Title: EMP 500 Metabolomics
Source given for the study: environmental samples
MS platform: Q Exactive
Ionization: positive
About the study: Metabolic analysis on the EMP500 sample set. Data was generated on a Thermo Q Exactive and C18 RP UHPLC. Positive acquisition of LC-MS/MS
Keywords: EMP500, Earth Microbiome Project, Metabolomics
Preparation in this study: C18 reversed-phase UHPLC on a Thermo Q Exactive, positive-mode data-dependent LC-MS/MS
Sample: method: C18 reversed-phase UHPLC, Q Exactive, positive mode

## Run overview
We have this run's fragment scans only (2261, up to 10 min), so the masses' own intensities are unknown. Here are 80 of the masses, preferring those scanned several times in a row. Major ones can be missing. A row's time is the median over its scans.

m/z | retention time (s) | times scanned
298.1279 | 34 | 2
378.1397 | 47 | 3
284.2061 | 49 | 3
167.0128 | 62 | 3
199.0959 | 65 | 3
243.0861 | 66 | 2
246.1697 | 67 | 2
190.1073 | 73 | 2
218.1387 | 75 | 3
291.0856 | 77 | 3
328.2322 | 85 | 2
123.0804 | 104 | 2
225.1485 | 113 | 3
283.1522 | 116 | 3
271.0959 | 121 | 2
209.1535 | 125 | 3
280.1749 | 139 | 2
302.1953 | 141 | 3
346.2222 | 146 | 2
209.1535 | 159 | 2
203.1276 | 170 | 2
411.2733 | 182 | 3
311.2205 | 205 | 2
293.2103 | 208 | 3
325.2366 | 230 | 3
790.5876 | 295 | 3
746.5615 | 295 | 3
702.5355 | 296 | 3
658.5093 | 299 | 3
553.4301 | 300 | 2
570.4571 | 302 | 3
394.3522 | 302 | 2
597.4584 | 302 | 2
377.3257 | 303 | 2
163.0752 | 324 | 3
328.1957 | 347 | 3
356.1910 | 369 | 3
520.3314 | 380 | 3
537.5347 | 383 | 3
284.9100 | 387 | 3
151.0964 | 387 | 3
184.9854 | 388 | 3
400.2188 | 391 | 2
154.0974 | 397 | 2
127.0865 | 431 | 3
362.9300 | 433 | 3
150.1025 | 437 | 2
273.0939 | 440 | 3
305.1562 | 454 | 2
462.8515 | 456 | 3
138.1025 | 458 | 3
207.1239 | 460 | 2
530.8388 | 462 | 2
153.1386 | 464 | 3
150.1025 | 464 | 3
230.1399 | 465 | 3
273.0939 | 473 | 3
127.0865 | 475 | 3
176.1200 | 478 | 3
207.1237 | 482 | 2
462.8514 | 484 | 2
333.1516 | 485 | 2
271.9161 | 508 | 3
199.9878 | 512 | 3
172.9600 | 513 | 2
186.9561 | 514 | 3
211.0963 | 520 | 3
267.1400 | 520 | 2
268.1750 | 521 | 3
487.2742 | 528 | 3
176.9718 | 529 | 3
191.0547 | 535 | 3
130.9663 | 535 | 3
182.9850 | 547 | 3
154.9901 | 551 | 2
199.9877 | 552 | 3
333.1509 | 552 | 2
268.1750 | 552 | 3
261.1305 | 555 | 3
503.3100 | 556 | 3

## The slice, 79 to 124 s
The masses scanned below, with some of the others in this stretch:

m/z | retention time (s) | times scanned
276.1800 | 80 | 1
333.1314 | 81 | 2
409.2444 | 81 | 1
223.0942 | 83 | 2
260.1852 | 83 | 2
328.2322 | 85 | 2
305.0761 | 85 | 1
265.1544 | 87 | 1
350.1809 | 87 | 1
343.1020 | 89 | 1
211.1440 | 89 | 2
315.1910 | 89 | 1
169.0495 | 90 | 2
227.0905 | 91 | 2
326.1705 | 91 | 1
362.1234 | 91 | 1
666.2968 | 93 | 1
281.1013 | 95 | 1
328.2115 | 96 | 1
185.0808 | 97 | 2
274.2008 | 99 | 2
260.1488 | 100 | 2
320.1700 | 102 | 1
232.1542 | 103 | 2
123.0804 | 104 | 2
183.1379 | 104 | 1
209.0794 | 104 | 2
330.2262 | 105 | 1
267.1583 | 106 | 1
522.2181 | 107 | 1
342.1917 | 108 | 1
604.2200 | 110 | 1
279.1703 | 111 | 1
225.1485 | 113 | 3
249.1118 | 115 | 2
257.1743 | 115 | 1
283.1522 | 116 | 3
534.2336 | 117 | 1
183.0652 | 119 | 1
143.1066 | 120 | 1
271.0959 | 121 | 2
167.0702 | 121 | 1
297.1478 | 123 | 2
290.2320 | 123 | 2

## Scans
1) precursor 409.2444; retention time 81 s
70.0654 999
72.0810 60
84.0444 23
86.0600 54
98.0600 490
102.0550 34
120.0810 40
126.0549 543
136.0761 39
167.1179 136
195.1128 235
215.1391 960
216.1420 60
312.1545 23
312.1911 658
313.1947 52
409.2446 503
Ion C20H33N4O5+, likely [M+H]+ of C20H32N4O5; structure open. Estimated probability 1.00.
Fragment ions: m/z 70.0654 C4H8N+; m/z 72.0810 C4H10N+; m/z 86.0600 C4H8NO+; m/z 98.0600 C5H8NO+; m/z 120.0810 C8H10N+; m/z 126.0549 C6H8NO2+; m/z 167.1179 C9H15N2O+; m/z 195.1128 C10H15N2O2+; m/z 215.1391 C10H19N2O3+; m/z 312.1911 C15H26N3O4+ (C5H7NO lost); m/z 409.2446 precursor
Structure candidates for C20H32N4O5 [M+H]+, most likely first: CC(C)C(NC(=O)C1CCCN1C(=O)C1CCCN1C(=O)C1CCCN1)C(=O)O (in silico), p=0.22; not listed, p=0.78

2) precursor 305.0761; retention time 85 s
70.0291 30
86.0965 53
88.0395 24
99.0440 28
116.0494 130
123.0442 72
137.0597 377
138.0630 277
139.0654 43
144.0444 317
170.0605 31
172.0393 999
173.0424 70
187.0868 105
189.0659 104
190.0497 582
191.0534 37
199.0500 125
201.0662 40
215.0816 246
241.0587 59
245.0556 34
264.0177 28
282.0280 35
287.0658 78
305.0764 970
Ion C14H13N2O6+, likely [M+H]+ of C14H12N2O6; structure open. Estimated probability 0.97.
Fragment ions: m/z 116.0494 C8H6N+; m/z 123.0442 C7H7O2+; m/z 137.0597 C8H9O2+; m/z 144.0444 C9H6NO+; m/z 172.0393 C10H6NO2+; m/z 187.0868 C11H11N2O+; m/z 189.0659 C10H9N2O2+; m/z 190.0497 C10H8NO3+; m/z 199.0500 C11H7N2O2+; m/z 201.0662 C11H9N2O2+; m/z 215.0816 C12H11N2O2+ (C2H2O4 lost); m/z 287.0658 C14H11N2O5+ (H2O lost); m/z 305.0764 precursor
Structure candidates for C14H12N2O6 [M+H]+, most likely first: 2-(2-oxo-1,2-dihydroquinoline-4-carboxamido)succinic acid, O=C(O)CC(NC(=O)c1cc(O)nc2ccccc12)C(=O)O, p=0.30; not listed, p=0.70

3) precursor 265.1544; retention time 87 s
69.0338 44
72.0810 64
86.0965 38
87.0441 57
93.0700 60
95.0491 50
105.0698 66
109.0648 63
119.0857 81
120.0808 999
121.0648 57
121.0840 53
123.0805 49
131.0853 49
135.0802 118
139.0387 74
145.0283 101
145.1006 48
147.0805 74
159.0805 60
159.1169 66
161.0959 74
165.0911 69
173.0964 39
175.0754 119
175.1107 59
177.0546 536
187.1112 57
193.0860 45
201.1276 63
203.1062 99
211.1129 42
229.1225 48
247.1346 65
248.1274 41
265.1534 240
The ion is C14H21N2O3+. Estimated probability 1.00.
Fragment ions: m/z 69.0338 C4H5O+; m/z 72.0810 C4H10N+; m/z 87.0441 C4H7O2+; m/z 93.0700 C7H9+; m/z 95.0491 C6H7O+; m/z 105.0698 C8H9+; m/z 109.0648 C7H9O+; m/z 119.0857 C9H11+; m/z 120.0808 C8H10N+; m/z 121.0648 C8H9O+; m/z 123.0805 C8H11O+; m/z 131.0853 C10H11+; m/z 135.0802 C9H11O+; m/z 139.0387 C7H7O3+; m/z 145.0283 C9H5O2+; m/z 145.1006 C11H13+; m/z 147.0805 C10H11O+; m/z 159.0805 C11H11O+; m/z 159.1169 C12H15+; m/z 161.0959 C11H13O+; m/z 165.0911 C10H13O2+; m/z 175.0754 C11H11O2+ (C3H10N2O lost); m/z 177.0546 C10H9O3+ (C4H12N2 lost); m/z 187.1112 C13H15O+ (CH6N2O2 lost); m/z 193.0860 C11H13O3+ (C3H8N2 lost); m/z 203.1062 C13H15O2+ (CH6N2O lost); m/z 248.1274 C14H18NO3+ (NH3 lost); m/z 265.1534 precursor

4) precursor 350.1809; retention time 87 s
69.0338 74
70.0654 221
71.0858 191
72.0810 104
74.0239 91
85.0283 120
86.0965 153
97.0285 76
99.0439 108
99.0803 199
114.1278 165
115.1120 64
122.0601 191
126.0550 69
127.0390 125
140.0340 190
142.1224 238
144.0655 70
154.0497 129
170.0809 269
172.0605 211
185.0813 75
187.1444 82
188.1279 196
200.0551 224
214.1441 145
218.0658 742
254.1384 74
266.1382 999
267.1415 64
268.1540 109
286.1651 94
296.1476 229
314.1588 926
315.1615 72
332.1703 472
Ion C15H28NO8+, likely [M+H]+ of C15H27NO8; structure open. Estimated probability 0.98.
Fragment ions: m/z 69.0338 C4H5O+; m/z 70.0654 C4H8N+; m/z 71.0858 C5H11+; m/z 72.0810 C4H10N+; m/z 74.0239 C2H4NO2+; m/z 85.0283 C4H5O2+; m/z 86.0965 C5H12N+; m/z 97.0285 C5H5O2+; m/z 99.0439 C5H7O2+; m/z 99.0803 C6H11O+; m/z 114.1278 C7H16N+; m/z 115.1120 C7H15O+; m/z 122.0601 C7H8NO+; m/z 126.0550 C6H8NO2+; m/z 127.0390 C6H7O3+; m/z 140.0340 C6H6NO3+; m/z 142.1224 C8H16NO+; m/z 144.0655 C6H10NO3+; m/z 154.0497 C7H8NO3+; m/z 170.0809 C8H12NO3+; m/z 172.0605 C7H10NO4+; m/z 185.0813 C9H13O4+; m/z 188.1279 C9H18NO3+; m/z 214.1441 C11H20NO3+; m/z 218.0658 C8H12NO6+; m/z 254.1384 C13H20NO4+; m/z 266.1382 C14H20NO4+; m/z 268.1540 C14H22NO4+; m/z 286.1651 C14H24NO5+ (CH2O2 + H2O lost); m/z 314.1588 C15H24NO6+ (2 H2O lost); m/z 332.1703 C15H26NO7+ (H2O lost)

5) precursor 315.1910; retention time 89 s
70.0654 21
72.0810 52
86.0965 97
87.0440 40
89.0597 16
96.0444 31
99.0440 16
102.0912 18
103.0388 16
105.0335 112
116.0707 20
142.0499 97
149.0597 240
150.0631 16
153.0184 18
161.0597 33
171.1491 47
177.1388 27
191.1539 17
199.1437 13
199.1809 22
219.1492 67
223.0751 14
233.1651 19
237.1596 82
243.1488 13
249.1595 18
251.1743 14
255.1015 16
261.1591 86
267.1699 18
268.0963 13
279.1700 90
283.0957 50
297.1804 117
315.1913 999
Best ion formula, uncertain: C15H27N2O5+. Estimated probability 0.77.
Fragment ions: m/z 70.0654 C4H8N+; m/z 72.0810 C4H10N+; m/z 86.0965 C5H12N+; m/z 87.0440 C4H7O2+; m/z 89.0597 C4H9O2+; m/z 96.0444 C5H6NO+; m/z 99.0440 C5H7O2+; m/z 102.0912 C5H12NO+; m/z 103.0388 C4H7O3+; m/z 105.0335 C7H5O+; m/z 116.0707 C5H10NO2+; m/z 142.0499 C6H8NO3+; m/z 149.0597 C9H9O2+; m/z 153.0184 C7H5O4+; m/z 161.0597 C10H9O2+; m/z 171.1491 C9H19N2O+; m/z 177.1388 C11H17N2+; m/z 191.1539 C12H19N2+; m/z 199.1437 C10H19N2O2+; m/z 199.1809 C11H23N2O+; m/z 219.1492 C13H19N2O+; m/z 233.1651 C14H21N2O+; m/z 237.1596 C13H21N2O2+ (C2H6O3 lost); m/z 243.1488 C15H19N2O+; m/z 249.1595 C14H21N2O2+; m/z 251.1743 C14H23N2O2+ (CH2O2 + H2O lost); m/z 261.1591 C15H21N2O2+ (3 H2O lost); m/z 267.1699 C14H23N2O3+ (CH4O2 lost); m/z 279.1700 C15H23N2O3+ (2 H2O lost); m/z 297.1804 C15H25N2O4+ (H2O lost); m/z 315.1913 precursor

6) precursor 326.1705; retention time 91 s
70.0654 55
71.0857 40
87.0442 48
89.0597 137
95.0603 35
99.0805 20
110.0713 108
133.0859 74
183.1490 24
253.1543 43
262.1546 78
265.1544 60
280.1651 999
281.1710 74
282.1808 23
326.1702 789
Ion C15H24N3O5+, likely [M+H]+ of C15H23N3O5; structure open. Estimated probability 0.81.
Fragment ions: m/z 70.0654 C4H8N+; m/z 87.0442 C4H7O2+; m/z 89.0597 C4H9O2+; m/z 110.0713 C5H8N3+; m/z 133.0859 C6H13O3+; m/z 253.1543 C13H21N2O3+ (C2H3NO2 lost); m/z 262.1546 C14H20N3O2+ (CH2O2 + H2O lost); m/z 265.1544 C14H21N2O3+ (CH3NO2 lost); m/z 280.1651 C14H22N3O3+ (CH2O2 lost); m/z 326.1702 precursor
Structure candidates for C15H23N3O5 [M+H]+, most likely first: O=C(O)CCCCCCCC(=O)NC(Cc1cnc[nH]1)C(=O)O (in silico), p=0.20; not listed, p=0.80

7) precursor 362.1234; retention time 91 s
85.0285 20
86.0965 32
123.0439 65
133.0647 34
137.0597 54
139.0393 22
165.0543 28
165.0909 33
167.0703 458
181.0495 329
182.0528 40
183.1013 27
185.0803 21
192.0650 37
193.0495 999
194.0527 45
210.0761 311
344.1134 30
The ion is C18H20NO7+. Estimated probability 0.99.
Fragment ions: m/z 123.0439 C7H7O2+; m/z 137.0597 C8H9O2+; m/z 167.0703 C9H11O3+; m/z 181.0495 C9H9O4+; m/z 193.0495 C10H9O4+; m/z 210.0761 C10H12NO4+

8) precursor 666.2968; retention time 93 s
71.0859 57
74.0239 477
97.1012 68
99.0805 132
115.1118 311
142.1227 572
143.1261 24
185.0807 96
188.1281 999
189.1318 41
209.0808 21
Precursor ion composition C29H48NO16+; no structure assigned.
Fragment ions: m/z 71.0859 C5H11+; m/z 97.1012 C7H13+; m/z 99.0805 C6H11O+; m/z 115.1118 C7H15O+; m/z 185.0807 C9H13O4+; m/z 188.1281 C9H18NO3+

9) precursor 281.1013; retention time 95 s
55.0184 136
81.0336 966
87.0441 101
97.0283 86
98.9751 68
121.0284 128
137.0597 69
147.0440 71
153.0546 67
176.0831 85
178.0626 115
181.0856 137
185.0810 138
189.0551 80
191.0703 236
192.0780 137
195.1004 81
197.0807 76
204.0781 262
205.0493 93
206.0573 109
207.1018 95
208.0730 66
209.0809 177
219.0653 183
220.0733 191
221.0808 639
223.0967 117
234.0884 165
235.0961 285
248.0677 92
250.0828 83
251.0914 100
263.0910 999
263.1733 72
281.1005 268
The ion is C14H17O6+. Estimated probability 0.99.
Fragment ions: m/z 55.0184 C3H3O+; m/z 81.0336 C5H5O+; m/z 87.0441 C4H7O2+; m/z 97.0283 C5H5O2+; m/z 121.0284 C7H5O2+; m/z 137.0597 C8H9O2+; m/z 147.0440 C9H7O2+; m/z 153.0546 C8H9O3+; m/z 178.0626 C10H10O3+•; m/z 181.0856 C10H13O3+; m/z 185.0810 C9H13O4+ (C5H4O2 lost); m/z 189.0551 C11H9O3+ (C3H8O3 lost); m/z 191.0703 C11H11O3+ (C3H6O3 lost); m/z 192.0780 C11H12O3+•; m/z 197.0807 C10H13O4+ (C4H4O2 lost); m/z 204.0781 C12H12O3+•; m/z 205.0493 C11H9O4+ (C3H8O2 lost); m/z 206.0573 C11H10O4+•; m/z 207.1018 C12H15O3+ (C2H2O3 lost); m/z 209.0809 C11H13O4+ (C3H4O2 lost); m/z 219.0653 C12H11O4+ (C2H6O2 lost); m/z 220.0733 C12H12O4+•; m/z 221.0808 C12H13O4+ (C2H4O2 lost); m/z 223.0967 C12H15O4+ (C2H2O2 lost); m/z 234.0884 C13H14O4+•; m/z 235.0961 C13H15O4+ (CH2O2 lost); m/z 251.0914 C13H15O5+ (CH2O lost); m/z 263.0910 C14H15O5+ (H2O lost); m/z 281.1005 precursor

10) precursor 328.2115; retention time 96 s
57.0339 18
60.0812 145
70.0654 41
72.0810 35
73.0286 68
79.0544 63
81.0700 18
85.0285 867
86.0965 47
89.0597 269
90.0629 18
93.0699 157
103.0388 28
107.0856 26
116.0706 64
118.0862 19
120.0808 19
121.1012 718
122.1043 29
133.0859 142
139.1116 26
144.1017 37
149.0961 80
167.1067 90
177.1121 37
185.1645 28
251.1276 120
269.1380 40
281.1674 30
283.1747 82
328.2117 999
[M+H]+ of CAR 10:2;O, C17H29NO5 (rule-based lipid annotation). Only the carbons, unsaturation and extra oxygens of the chain are known.
Fragment ions: m/z 60.0812 C3H10N+; m/z 70.0654 C4H8N+; m/z 72.0810 C4H10N+; m/z 73.0286 C3H5O2+; m/z 79.0544 C6H7+; m/z 85.0285 C4H5O2+; m/z 86.0965 C5H12N+; m/z 93.0699 C7H9+; m/z 116.0706 C5H10NO2+; m/z 121.1012 C9H13+; m/z 144.1017 C7H14NO2+; m/z 149.0961 C10H13O+; m/z 167.1067 C10H15O2+; m/z 251.1276 C14H19O4+; m/z 269.1380 C14H21O5+ (C3H9N lost); m/z 328.2117 precursor

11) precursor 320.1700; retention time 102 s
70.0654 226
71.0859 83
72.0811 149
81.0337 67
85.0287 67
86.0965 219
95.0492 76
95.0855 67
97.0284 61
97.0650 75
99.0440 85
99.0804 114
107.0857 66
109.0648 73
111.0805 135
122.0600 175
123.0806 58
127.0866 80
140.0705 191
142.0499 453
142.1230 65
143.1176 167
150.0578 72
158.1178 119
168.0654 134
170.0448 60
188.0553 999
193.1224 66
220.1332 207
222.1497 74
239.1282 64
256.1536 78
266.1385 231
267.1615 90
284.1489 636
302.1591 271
Ion C14H26NO7+, likely [M+H]+ of C14H25NO7; structure open. Estimated probability 0.92.
Fragment ions: m/z 70.0654 C4H8N+; m/z 71.0859 C5H11+; m/z 72.0811 C4H10N+; m/z 81.0337 C5H5O+; m/z 85.0287 C4H5O2+; m/z 86.0965 C5H12N+; m/z 95.0492 C6H7O+; m/z 95.0855 C7H11+; m/z 97.0284 C5H5O2+; m/z 97.0650 C6H9O+; m/z 99.0440 C5H7O2+; m/z 99.0804 C6H11O+; m/z 107.0857 C8H11+; m/z 109.0648 C7H9O+; m/z 111.0805 C7H11O+; m/z 122.0600 C7H8NO+; m/z 123.0806 C8H11O+; m/z 140.0705 C7H10NO2+; m/z 142.0499 C6H8NO3+; m/z 142.1230 C8H16NO+; m/z 158.1178 C8H16NO2+; m/z 168.0654 C8H10NO3+; m/z 170.0448 C7H8NO4+; m/z 188.0553 C7H10NO5+; m/z 193.1224 C12H17O2+; m/z 220.1332 C13H18NO2+; m/z 222.1497 C13H20NO2+; m/z 239.1282 C13H19O4+; m/z 256.1536 C13H22NO4+ (CH2O2 + H2O lost); m/z 266.1385 C14H20NO4+ (3 H2O lost); m/z 284.1489 C14H22NO5+ (2 H2O lost); m/z 302.1591 C14H24NO6+ (H2O lost)

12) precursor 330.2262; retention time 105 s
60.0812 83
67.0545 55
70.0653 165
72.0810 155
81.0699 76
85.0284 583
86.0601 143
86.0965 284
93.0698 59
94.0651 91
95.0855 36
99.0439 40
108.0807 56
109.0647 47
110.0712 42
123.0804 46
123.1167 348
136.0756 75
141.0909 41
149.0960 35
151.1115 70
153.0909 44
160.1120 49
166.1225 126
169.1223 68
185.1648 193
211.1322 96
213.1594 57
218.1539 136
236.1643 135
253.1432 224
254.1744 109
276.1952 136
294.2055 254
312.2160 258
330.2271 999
acylcarnitine; CAR 10:1;O; C17H31NO5; [M+H]+.
Fragment ions: m/z 60.0812 C3H10N+; m/z 67.0545 C5H7+; m/z 70.0653 C4H8N+; m/z 72.0810 C4H10N+; m/z 81.0699 C6H9+; m/z 85.0284 C4H5O2+; m/z 86.0601 C4H8NO+; m/z 86.0965 C5H12N+; m/z 93.0698 C7H9+; m/z 94.0651 C6H8N+; m/z 95.0855 C7H11+; m/z 99.0439 C5H7O2+; m/z 108.0807 C7H10N+; m/z 109.0647 C7H9O+; m/z 123.0804 C8H11O+; m/z 123.1167 C9H15+; m/z 136.0756 C8H10NO+; m/z 141.0909 C8H13O2+; m/z 149.0960 C10H13O+; m/z 151.1115 C10H15O+; m/z 153.0909 C9H13O2+; m/z 160.1120 C11H14N+; m/z 166.1225 C10H16NO+; m/z 169.1223 C10H17O2+; m/z 211.1322 C12H19O3+; m/z 218.1539 C14H20NO+; m/z 236.1643 C14H22NO2+; m/z 253.1432 C14H21O4+; m/z 254.1744 C14H24NO3+ (C3H8O2 lost); m/z 276.1952 C17H26NO2+ (3 H2O lost); m/z 294.2055 C17H28NO3+ (2 H2O lost); m/z 312.2160 C17H30NO4+ (H2O lost); m/z 330.2271 precursor

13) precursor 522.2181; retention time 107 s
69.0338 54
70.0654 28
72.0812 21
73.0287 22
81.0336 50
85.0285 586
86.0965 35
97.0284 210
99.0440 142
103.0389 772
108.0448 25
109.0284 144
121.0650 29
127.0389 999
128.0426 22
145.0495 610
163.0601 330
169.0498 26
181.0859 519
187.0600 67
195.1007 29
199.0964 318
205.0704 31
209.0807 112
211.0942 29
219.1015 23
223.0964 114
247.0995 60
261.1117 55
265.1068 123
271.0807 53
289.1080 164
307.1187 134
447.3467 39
Ion C22H36NO13+, likely [M+NH4]+ of C22H32O13; structure open. Estimated probability 0.99.
Fragment ions: m/z 69.0338 C4H5O+; m/z 81.0336 C5H5O+; m/z 85.0285 C4H5O2+; m/z 97.0284 C5H5O2+; m/z 99.0440 C5H7O2+; m/z 103.0389 C4H7O3+; m/z 109.0284 C6H5O2+; m/z 127.0389 C6H7O3+; m/z 145.0495 C6H9O4+; m/z 163.0601 C6H11O5+; m/z 181.0859 C10H13O3+; m/z 187.0600 C8H11O5+; m/z 199.0964 C10H15O4+; m/z 209.0807 C11H13O4+; m/z 223.0964 C12H15O4+; m/z 261.1117 C15H17O4+; m/z 265.1068 C14H17O5+; m/z 271.0807 C12H15O7+

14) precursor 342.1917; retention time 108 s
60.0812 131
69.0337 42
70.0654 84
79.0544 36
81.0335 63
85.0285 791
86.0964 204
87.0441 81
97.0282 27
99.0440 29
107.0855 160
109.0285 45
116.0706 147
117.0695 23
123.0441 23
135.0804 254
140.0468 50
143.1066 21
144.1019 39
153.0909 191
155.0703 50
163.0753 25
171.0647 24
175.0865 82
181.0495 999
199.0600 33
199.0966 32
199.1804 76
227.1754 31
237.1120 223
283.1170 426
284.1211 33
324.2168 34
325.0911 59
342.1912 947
CAR 10:3;O2, C17H27NO6, [M+H]+; acylcarnitine by its class-specific fragments.
Fragment ions: m/z 60.0812 C3H10N+; m/z 69.0337 C4H5O+; m/z 70.0654 C4H8N+; m/z 81.0335 C5H5O+; m/z 85.0285 C4H5O2+; m/z 86.0964 C5H12N+; m/z 87.0441 C4H7O2+; m/z 107.0855 C8H11+; m/z 109.0285 C6H5O2+; m/z 116.0706 C5H10NO2+; m/z 135.0804 C9H11O+; m/z 153.0909 C9H13O2+; m/z 155.0703 C8H11O3+; m/z 181.0495 C9H9O4+; m/z 237.1120 C13H17O4+; m/z 283.1170 C14H19O6+ (C3H9N lost); m/z 342.1912 precursor

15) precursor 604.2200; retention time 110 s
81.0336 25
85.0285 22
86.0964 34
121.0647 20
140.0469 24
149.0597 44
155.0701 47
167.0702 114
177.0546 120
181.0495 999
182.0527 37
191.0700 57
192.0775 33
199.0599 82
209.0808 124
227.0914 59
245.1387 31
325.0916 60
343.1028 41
Ion C26H38NO15+, likely [M+NH4]+ of C26H34O15; structure open. Estimated probability 0.99.
Fragment ions: m/z 149.0597 C9H9O2+; m/z 155.0701 C8H11O3+; m/z 167.0702 C9H11O3+; m/z 177.0546 C10H9O3+; m/z 181.0495 C9H9O4+; m/z 191.0700 C11H11O3+; m/z 199.0599 C9H11O5+; m/z 209.0808 C11H13O4+; m/z 227.0914 C11H15O5+; m/z 325.0916 C15H17O8+; m/z 343.1028 C15H19O9+
Structure candidates for C26H34O15 [M+NH4]+, most likely first: COc1cc(C(=O)OCC2OC(OC(CO)C(O)c3cc(OC)c(O)c(OC)c3)C(O)C(O)C2O)cc(OC)c1O, p=0.45; COc1cc(C(=O)OCC2OC(Oc3c(OC)cc(C(O)C(O)CO)cc3OC)C(O)C(O)C2O)cc(OC)c1O (in silico), p=0.10; not listed, p=0.45

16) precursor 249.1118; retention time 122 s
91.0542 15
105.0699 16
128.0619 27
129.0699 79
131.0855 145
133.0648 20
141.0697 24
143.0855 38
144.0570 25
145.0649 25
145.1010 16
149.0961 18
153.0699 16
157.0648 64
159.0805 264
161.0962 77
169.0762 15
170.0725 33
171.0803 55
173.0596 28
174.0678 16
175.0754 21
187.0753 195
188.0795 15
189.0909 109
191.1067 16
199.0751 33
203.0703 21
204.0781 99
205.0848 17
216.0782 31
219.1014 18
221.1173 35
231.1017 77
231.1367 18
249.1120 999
Level 3: related to the [M+H-H2O]+ ion of 1-[3-hydroxy-2-(2-hydroxypropan-2-yl)-2,3-dihydro-1-benzofuran-5-yl]ethanone, CC(=O)c1ccc2c(c1)C(O)C(C(C)(C)O)O2, with +CH2O (+30.0106 Da). Ion formula C14H17O4+. The formula is firmer than the structure.
Fragment ions: m/z 91.0542 C7H7+; m/z 105.0699 C8H9+; m/z 129.0699 C10H9+; m/z 131.0855 C10H11+; m/z 141.0697 C11H9+; m/z 145.0649 C10H9O+; m/z 145.1010 C11H13+; m/z 149.0961 C10H13O+; m/z 157.0648 C11H9O+ (C3H8O3 lost); m/z 159.0805 C11H11O+ (C3H6O3 lost); m/z 161.0962 C11H13O+ (C3H4O3 lost); m/z 171.0803 C12H11O+ (C2H6O3 lost); m/z 175.0754 C11H11O2+ (C3H6O2 lost); m/z 187.0753 C12H11O2+ (C2H6O2 lost); m/z 189.0909 C12H13O2+ (C2H4O2 lost); m/z 199.0751 C13H11O2+; m/z 204.0781 C12H12O3+•; m/z 205.0848 C12H13O3+ (C2H4O lost); m/z 216.0782 C13H12O3+•; m/z 219.1014 C13H15O3+ (CH2O lost); m/z 231.1017 C14H15O3+ (H2O lost); m/z 249.1120 precursor

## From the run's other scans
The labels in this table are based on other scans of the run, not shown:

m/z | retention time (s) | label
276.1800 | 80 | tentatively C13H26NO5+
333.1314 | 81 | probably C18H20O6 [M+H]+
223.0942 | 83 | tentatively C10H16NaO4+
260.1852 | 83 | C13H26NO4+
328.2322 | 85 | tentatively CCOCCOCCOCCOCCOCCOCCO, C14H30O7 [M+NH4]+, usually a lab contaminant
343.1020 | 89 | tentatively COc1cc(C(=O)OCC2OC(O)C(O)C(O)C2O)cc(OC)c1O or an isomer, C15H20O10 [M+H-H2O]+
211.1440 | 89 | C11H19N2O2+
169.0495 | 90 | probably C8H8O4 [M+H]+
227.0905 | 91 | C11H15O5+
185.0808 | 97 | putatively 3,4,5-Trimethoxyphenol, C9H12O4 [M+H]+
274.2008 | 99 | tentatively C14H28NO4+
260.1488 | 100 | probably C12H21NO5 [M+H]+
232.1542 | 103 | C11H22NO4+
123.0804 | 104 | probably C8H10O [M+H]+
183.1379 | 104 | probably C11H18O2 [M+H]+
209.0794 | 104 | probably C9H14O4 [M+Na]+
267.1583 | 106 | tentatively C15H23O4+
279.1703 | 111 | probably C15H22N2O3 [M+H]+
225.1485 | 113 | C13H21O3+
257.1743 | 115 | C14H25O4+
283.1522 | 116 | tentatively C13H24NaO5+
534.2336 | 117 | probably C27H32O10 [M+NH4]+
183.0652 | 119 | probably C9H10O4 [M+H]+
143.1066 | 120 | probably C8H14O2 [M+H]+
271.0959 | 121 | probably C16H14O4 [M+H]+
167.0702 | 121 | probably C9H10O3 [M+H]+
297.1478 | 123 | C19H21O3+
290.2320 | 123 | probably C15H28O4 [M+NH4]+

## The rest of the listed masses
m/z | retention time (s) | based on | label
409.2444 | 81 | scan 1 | probably C20H32N4O5 [M+H]+
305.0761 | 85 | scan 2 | probably C14H12N2O6 [M+H]+
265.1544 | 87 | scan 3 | C14H21N2O3+
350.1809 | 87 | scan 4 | probably C15H27NO8 [M+H]+
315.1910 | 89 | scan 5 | tentatively C15H27N2O5+
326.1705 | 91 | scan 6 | probably C15H23N3O5 [M+H]+
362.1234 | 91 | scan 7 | C18H20NO7+
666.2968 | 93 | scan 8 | C29H48NO16+
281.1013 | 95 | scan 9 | C14H17O6+
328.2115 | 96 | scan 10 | CAR 10:2;O, C17H29NO5 [M+H]+
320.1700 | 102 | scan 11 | probably C14H25NO7 [M+H]+
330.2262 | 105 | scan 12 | CAR 10:1;O, C17H31NO5 [M+H]+
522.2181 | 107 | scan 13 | probably C22H32O13 [M+NH4]+
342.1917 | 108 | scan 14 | CAR 10:3;O2, C17H27NO6 [M+H]+
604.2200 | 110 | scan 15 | probably C26H34O15 [M+NH4]+
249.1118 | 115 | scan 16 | C14H17O4+